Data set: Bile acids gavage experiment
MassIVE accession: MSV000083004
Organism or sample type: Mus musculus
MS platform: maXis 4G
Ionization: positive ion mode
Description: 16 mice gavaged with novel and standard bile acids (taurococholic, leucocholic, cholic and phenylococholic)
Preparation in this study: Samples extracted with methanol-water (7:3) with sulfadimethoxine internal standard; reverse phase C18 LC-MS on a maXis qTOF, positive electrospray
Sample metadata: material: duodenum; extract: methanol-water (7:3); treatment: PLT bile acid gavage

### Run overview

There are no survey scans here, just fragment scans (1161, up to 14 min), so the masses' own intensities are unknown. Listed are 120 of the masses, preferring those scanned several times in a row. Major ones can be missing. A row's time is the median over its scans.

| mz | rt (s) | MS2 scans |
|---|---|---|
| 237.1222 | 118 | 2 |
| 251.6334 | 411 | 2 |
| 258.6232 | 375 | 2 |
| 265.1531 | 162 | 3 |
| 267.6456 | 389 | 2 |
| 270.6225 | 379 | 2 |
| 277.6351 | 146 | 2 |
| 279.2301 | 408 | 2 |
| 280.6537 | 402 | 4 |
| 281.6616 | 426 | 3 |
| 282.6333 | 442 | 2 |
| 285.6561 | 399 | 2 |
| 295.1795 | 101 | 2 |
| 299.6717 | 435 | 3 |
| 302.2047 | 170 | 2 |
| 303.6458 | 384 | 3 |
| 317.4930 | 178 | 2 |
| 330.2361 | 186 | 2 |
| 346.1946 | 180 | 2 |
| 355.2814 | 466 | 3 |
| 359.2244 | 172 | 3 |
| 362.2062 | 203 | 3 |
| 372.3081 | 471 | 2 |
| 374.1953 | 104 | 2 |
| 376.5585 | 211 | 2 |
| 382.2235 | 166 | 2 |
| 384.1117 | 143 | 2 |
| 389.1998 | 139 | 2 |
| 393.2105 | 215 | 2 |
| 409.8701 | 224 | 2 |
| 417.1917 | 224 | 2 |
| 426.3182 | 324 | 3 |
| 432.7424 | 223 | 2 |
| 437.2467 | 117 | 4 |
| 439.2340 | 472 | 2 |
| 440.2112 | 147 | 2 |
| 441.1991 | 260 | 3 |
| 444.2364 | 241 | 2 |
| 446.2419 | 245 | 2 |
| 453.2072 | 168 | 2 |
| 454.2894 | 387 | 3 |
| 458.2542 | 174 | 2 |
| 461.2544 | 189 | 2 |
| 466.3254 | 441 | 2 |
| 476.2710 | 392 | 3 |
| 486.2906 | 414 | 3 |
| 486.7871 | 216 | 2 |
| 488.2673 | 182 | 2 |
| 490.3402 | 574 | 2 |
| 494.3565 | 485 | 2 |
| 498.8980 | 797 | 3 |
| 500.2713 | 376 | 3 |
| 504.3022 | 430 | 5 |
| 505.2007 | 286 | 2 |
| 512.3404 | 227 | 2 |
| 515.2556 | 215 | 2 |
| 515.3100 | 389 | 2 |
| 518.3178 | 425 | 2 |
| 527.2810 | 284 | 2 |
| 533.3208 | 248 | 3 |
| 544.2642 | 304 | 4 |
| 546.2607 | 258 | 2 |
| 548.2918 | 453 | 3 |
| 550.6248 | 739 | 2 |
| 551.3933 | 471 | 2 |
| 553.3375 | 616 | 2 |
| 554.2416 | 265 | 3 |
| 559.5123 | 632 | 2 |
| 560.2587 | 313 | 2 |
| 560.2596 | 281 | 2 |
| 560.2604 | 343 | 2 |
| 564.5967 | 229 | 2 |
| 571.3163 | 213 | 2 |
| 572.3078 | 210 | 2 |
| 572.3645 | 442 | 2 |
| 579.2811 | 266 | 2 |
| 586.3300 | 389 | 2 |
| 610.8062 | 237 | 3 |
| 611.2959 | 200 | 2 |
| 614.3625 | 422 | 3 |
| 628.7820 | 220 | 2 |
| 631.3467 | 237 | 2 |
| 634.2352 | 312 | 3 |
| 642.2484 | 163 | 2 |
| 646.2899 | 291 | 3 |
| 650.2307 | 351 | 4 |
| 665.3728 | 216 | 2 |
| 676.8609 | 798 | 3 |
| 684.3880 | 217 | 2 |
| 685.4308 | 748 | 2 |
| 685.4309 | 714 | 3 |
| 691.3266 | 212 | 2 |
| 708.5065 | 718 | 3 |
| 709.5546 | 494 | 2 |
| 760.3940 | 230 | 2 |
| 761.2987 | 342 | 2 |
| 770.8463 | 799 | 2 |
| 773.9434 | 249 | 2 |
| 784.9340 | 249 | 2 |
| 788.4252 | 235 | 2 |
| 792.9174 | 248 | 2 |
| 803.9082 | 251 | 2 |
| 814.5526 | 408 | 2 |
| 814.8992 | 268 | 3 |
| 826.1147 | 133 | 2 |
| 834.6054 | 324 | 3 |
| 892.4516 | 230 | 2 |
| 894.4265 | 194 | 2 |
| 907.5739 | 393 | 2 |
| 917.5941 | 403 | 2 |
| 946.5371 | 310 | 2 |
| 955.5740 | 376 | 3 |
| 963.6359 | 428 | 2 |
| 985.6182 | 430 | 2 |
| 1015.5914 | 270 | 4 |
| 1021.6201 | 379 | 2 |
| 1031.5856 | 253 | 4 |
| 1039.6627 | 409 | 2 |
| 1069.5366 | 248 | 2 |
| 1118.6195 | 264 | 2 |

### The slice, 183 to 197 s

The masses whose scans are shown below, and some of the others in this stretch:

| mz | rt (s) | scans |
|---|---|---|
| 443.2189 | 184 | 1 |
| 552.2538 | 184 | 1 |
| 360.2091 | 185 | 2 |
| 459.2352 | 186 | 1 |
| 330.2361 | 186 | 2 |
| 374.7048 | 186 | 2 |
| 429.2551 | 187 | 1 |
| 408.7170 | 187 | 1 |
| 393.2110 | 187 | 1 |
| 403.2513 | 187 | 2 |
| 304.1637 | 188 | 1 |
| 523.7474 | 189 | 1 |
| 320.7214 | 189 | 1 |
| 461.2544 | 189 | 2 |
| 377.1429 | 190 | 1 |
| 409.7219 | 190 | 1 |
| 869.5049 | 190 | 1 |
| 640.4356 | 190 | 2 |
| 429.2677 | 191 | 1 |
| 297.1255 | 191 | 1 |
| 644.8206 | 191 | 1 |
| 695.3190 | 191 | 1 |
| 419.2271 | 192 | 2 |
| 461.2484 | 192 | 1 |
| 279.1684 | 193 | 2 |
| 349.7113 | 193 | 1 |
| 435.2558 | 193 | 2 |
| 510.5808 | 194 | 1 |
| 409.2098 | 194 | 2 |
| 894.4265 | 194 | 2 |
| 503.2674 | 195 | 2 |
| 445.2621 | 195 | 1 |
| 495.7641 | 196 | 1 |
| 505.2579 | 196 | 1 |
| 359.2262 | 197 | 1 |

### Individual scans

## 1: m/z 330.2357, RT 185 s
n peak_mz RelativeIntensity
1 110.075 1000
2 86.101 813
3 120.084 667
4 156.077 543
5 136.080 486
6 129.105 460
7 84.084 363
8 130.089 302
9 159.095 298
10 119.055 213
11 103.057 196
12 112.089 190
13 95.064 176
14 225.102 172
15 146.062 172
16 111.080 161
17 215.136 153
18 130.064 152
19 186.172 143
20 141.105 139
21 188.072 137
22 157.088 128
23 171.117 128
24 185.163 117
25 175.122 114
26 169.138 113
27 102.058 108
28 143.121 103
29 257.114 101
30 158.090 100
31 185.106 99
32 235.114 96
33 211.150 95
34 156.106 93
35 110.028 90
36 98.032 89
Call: Best ion formula, uncertain: C16H32N3O4+. This spectrum alone may not be enough to confirm it. Much of the strong signal is not assigned to this ion.

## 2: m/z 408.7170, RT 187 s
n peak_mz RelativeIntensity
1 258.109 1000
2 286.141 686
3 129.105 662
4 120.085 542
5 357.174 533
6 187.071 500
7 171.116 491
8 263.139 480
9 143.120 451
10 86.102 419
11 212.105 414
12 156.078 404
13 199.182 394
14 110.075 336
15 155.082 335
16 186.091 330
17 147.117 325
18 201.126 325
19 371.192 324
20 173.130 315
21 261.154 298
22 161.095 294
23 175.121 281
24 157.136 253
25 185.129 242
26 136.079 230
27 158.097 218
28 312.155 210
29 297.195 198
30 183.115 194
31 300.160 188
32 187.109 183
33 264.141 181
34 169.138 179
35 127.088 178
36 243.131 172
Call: By mass alone: 158.097 C11H12N+, 147.117 C11H15+. No formula scored well. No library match.

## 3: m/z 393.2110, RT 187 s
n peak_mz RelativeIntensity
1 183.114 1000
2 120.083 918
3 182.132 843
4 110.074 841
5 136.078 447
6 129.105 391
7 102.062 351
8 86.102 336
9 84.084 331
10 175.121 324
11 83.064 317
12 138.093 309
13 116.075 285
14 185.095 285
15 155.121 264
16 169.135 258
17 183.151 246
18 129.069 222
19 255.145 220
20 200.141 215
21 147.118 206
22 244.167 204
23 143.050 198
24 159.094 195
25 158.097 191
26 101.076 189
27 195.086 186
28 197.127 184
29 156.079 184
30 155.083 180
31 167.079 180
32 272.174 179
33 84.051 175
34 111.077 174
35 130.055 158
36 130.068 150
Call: By mass alone: 158.097 C11H12N+, 147.118 C11H15+, 129.069 C10H9+. No formula scored well. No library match.

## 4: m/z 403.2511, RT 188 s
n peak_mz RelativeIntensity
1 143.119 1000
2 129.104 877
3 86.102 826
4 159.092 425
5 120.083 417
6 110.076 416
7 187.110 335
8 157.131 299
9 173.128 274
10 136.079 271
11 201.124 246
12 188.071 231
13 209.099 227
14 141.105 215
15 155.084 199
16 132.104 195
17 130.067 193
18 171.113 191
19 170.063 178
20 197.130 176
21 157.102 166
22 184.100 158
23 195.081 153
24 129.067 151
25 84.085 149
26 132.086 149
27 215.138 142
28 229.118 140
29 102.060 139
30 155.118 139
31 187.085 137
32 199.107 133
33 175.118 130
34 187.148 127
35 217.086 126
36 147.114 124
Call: Best ion formula, uncertain: C18H35N4O6+. A better scan would help confirm this. Much of the strong signal is not assigned to this ion.

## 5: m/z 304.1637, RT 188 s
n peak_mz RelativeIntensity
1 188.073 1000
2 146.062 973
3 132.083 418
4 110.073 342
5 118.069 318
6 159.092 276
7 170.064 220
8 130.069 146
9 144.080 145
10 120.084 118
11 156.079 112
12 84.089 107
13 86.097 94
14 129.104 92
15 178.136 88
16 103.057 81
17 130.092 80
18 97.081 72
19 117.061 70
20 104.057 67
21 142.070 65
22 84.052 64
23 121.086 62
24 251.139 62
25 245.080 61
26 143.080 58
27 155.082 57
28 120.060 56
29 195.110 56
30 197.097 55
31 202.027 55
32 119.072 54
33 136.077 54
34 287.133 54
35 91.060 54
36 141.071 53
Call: Best ion formula, uncertain: C16H22N3O3+. Much of the strong signal is not assigned to this ion.

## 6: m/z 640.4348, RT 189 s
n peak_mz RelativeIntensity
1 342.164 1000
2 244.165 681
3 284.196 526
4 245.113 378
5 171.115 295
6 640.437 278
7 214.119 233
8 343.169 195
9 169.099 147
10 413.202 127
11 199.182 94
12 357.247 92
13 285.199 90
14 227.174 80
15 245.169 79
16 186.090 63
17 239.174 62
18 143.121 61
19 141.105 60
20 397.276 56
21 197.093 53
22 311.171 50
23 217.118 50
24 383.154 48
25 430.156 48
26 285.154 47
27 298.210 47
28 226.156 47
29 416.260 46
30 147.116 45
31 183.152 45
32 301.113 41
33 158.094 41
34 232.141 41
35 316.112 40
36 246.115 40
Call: Best ion formula, uncertain: C31H58N7O7+. Confidence 0.69.
Peak formulas, by exact mass: m/z 640.437 C31H58N7O7+ (precursor); m/z 416.260 C17H34N7O5+; m/z 413.202 C18H29N4O7+; m/z 397.276 C15H37N6O6+; m/z 357.247 C12H33N6O6+; m/z 311.171 C14H23N4O4+; m/z 298.210 C10H28N5O5+; m/z 245.113 C10H17N2O5+; m/z 244.165 C11H22N3O3+; m/z 232.141 C8H18N5O3+; m/z 226.156 C11H20N3O2+; m/z 217.118 C9H17N2O4+; m/z 214.119 C9H16N3O3+; m/z 197.093 C9H13N2O3+

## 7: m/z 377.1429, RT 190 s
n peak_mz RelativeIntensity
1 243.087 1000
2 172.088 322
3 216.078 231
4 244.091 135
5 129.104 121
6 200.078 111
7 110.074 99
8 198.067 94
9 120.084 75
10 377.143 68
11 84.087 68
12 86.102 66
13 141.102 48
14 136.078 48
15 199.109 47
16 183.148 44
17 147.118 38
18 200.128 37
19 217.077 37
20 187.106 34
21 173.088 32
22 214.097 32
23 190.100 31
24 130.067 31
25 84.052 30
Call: [M+H]+ of C17H20N4O6, probably Riboflavin, Cc1cc2nc3c(=O)[nH]c(=O)nc-3n(CC(O)C(O)C(O)CO)c2cc1C. Confidence 0.89. Class: Pteridines and derivatives.
Peak formulas, by exact mass: m/z 377.143 C17H21N4O6+ (precursor); m/z 200.078 C8H12N2O4+•; m/z 198.067 C11H8N3O+; m/z 172.088 C12H12O+•; m/z 141.102 C7H13N2O+
Ranked candidates for C17H20N4O6 [M+H]+: 89% Riboflavin, Cc1cc2nc3c(=O)[nH]c(=O)nc-3n(CC(O)C(O)C(O)CO)c2cc1C; 11% not listed

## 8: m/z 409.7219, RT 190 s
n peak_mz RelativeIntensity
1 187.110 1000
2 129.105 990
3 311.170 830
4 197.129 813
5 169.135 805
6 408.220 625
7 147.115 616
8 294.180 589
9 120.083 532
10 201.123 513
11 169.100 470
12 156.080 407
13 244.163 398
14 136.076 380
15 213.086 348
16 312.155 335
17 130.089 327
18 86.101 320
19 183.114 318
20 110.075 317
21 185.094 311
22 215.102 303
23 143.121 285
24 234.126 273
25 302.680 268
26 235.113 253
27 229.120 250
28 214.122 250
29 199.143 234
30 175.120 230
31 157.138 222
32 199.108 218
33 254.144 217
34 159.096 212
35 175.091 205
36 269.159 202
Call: By mass alone: 169.100 C13H13+, 156.080 C11H10N+, 136.076 C8H10NO+. No formula scored well. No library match.

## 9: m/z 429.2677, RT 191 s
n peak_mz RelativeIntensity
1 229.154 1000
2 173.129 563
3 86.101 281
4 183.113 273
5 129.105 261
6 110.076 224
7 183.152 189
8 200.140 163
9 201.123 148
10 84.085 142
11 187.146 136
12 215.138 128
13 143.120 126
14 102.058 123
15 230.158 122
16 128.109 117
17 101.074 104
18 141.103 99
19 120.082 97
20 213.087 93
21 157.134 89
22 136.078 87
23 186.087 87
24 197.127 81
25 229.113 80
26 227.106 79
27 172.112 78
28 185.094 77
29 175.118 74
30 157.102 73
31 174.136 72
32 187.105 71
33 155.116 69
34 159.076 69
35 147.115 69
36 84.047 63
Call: Ion C20H37N4O6+, likely [M+H]+ of C20H36N4O6; structure open. Confidence 0.82.
Peak formulas, by exact mass: m/z 229.154 C11H21N2O3+; m/z 227.106 C15H15O2+; m/z 215.138 C10H19N2O3+; m/z 213.087 C9H13N2O4+; m/z 201.123 C9H17N2O3+; m/z 200.140 C9H18N3O2+; m/z 197.127 C10H17N2O2+; m/z 186.087 C7H12N3O3+; m/z 183.113 C9H15N2O2+; m/z 173.129 C8H17N2O2+; m/z 172.112 C12H14N+; m/z 159.076 C6H11N2O3+; m/z 157.134 C8H17N2O+; m/z 141.103 C7H13N2O+; m/z 120.082 C8H10N+

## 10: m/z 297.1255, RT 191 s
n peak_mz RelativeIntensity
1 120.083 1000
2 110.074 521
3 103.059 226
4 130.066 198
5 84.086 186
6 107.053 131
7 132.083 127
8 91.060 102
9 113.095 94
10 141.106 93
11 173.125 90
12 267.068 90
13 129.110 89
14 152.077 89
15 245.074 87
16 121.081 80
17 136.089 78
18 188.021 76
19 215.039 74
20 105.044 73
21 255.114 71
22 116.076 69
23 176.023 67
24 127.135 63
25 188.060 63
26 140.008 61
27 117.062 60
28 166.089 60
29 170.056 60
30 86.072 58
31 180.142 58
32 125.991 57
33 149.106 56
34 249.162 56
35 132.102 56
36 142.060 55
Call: Ion C14H21N2O3S+, likely [M+H]+ of C14H20N2O3S; structure open. A better scan would help confirm this. Confidence 0.90.
Peak formulas, by exact mass: m/z 245.074 C13H13N2OS+; m/z 166.089 C6H16NO2S+; m/z 132.102 C6H14NO2+; m/z 130.066 C9H8N+; m/z 120.083 C5H14NS+; m/z 107.053 C4H11OS+

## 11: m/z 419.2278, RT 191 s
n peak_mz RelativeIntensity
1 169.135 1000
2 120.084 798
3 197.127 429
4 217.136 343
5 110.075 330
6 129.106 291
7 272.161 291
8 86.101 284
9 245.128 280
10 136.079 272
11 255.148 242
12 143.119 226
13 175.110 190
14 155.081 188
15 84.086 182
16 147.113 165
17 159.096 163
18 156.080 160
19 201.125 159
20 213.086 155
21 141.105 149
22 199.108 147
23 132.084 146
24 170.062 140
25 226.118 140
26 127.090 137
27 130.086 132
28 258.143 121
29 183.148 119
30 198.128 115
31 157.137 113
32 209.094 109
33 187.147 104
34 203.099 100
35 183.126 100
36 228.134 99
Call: Best ion formula, uncertain: C21H31N4O5+. A better scan would help confirm this.

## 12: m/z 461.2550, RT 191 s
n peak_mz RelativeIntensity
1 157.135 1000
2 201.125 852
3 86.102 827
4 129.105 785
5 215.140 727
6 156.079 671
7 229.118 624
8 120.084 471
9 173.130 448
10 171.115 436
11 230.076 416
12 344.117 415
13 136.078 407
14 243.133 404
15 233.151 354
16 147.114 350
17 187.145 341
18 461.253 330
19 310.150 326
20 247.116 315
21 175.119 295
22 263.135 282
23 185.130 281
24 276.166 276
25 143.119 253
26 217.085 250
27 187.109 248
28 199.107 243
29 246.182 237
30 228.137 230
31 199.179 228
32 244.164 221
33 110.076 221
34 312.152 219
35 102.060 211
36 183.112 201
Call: Ion C20H37N4O8+, likely [M+H]+ of C20H36N4O8; structure open. A better scan would help confirm this. Confidence 0.81.
Peak formulas, by exact mass: m/z 310.150 C12H24NO8+; m/z 263.135 C9H19N4O5+; m/z 246.182 C11H24N3O3+; m/z 244.164 C11H22N3O3+; m/z 243.133 C11H19N2O4+; m/z 233.151 C13H19N3O+•; m/z 230.076 C8H12N3O5+; m/z 229.118 C10H17N2O4+; m/z 215.140 C10H19N2O3+; m/z 201.125 C12H15N3+•; m/z 199.107 C9H15N2O3+; m/z 187.145 C9H19N2O2+; m/z 183.112 C9H15N2O2+; m/z 175.119 C6H15N4O2+; m/z 143.119 C7H15N2O+
Ranked candidates for C20H36N4O8 [M+H]+: 6% CC(C)CC(NC(=O)C(NC(=O)C(NC(=O)C(N)CCC(=O)O)C(C)C)C(C)O)C(=O)O (in silico); 4% CCC(C)C(NC(=O)C(NC(=O)C(NC(=O)C(N)CCC(=O)O)C(C)C)C(C)O)C(=O)O (in silico); 90% not listed

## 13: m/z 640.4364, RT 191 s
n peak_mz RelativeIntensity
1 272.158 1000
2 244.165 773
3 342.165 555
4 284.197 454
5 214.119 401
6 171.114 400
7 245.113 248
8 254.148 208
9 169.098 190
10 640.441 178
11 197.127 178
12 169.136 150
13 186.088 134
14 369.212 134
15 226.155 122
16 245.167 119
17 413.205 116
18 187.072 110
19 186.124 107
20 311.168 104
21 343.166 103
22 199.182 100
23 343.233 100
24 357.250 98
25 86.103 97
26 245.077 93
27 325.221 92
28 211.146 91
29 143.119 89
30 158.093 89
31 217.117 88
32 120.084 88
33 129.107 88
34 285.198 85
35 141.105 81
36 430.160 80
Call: Ion C31H58N7O7+, likely [M+H]+ of C31H57N7O7; structure open. A better scan would help confirm this. Confidence 0.78.
Peak formulas, by exact mass: m/z 640.441 C31H58N7O7+ (precursor); m/z 413.205 C18H29N4O7+; m/z 357.250 C17H33N4O4+; m/z 343.233 C16H31N4O4+; m/z 342.165 C15H24N3O6+; m/z 311.168 C9H23N6O6+; m/z 284.197 C14H26N3O3+; m/z 272.158 C10H20N6O3+•; m/z 245.113 C10H17N2O5+; m/z 244.165 C11H22N3O3+; m/z 226.155 C11H20N3O2+; m/z 214.119 C9H16N3O3+; m/z 197.127 C8H15N5O+•; m/z 187.072 C7H11N2O4+; m/z 186.124 C8H16N3O2+; m/z 158.093 C6H12N3O2+

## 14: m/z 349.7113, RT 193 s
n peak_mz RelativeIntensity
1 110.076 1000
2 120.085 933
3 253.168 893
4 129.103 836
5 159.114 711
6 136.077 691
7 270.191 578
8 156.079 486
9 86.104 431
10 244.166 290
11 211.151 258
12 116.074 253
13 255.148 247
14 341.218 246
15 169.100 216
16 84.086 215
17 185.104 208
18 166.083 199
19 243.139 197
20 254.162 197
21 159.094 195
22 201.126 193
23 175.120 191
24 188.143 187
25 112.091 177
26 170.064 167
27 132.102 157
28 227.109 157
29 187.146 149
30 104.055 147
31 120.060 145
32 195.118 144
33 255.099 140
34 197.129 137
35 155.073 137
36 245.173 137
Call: By mass alone: 132.102 C6H14NO2+. No formula scored well. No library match.

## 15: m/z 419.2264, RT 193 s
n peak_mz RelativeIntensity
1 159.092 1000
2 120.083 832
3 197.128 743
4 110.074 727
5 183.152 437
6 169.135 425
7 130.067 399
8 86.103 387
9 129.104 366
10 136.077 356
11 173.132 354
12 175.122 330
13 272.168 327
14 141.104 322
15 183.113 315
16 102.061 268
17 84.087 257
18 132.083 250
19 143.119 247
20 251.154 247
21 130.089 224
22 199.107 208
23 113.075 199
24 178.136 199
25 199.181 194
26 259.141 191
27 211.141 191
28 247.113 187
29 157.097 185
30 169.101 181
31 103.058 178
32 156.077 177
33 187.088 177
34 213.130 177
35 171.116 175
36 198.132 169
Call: Best ion formula, uncertain: C21H31N4O5+.

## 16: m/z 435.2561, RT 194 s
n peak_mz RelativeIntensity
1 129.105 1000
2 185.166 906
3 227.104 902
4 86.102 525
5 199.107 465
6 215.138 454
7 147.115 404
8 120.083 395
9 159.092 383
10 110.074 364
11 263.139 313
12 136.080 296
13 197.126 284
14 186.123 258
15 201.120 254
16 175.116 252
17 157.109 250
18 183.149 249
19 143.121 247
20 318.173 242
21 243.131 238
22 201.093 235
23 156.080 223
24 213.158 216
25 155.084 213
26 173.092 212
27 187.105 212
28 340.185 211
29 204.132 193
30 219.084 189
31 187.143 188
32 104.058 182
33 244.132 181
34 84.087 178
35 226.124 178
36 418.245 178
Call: By mass alone: 173.092 C7H13N2O3+, 159.092 C10H11N2+, 156.080 C11H10N+. No formula scored well. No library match.

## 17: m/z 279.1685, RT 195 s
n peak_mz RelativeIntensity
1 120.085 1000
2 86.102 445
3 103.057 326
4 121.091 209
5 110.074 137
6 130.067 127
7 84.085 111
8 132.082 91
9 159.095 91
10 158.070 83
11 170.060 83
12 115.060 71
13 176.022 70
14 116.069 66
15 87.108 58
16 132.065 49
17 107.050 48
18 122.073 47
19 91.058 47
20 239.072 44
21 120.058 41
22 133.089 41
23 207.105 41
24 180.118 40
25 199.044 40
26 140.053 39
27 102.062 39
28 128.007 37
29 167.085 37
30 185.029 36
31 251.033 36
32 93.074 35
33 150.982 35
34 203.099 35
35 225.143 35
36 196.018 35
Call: Composition C15H23N2O3+; not identified further. Much of the strong signal is not assigned to this ion.

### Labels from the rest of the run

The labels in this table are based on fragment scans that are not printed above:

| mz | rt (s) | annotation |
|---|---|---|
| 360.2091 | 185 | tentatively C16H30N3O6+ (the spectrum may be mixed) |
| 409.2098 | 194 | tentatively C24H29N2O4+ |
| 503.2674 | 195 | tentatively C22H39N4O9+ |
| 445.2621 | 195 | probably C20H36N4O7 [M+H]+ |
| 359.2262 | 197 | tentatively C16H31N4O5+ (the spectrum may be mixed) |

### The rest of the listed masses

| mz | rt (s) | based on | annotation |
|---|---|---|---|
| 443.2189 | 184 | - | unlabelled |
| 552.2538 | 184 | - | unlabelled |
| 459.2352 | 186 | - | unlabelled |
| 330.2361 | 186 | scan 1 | tentatively C16H32N3O4+ (the spectrum may be mixed) |
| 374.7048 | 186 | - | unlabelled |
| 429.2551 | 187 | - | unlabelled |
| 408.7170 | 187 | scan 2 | unlabelled |
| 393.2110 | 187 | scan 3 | unlabelled |
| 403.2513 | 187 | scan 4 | tentatively C18H35N4O6+ (the spectrum may be mixed) |
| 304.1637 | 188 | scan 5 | tentatively C16H22N3O3+ (the spectrum may be mixed) |
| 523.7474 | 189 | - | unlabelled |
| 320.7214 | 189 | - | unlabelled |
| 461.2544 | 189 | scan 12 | probably C20H36N4O8 [M+H]+ |
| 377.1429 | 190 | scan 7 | likely Riboflavin, C17H20N4O6 [M+H]+ |
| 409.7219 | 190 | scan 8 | unlabelled |
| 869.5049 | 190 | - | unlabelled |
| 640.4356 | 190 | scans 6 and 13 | probably C31H57N7O7 [M+H]+ |
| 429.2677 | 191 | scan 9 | probably C20H36N4O6 [M+H]+ |
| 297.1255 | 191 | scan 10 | probably C14H20N2O3S [M+H]+ |
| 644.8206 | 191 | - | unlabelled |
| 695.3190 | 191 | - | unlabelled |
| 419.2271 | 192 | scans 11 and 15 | tentatively C21H31N4O5+ |
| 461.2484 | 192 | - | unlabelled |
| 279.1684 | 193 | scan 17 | probably C15H23N2O3+ (the spectrum may be mixed) |
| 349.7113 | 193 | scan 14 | unlabelled |
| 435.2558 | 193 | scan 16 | unlabelled |
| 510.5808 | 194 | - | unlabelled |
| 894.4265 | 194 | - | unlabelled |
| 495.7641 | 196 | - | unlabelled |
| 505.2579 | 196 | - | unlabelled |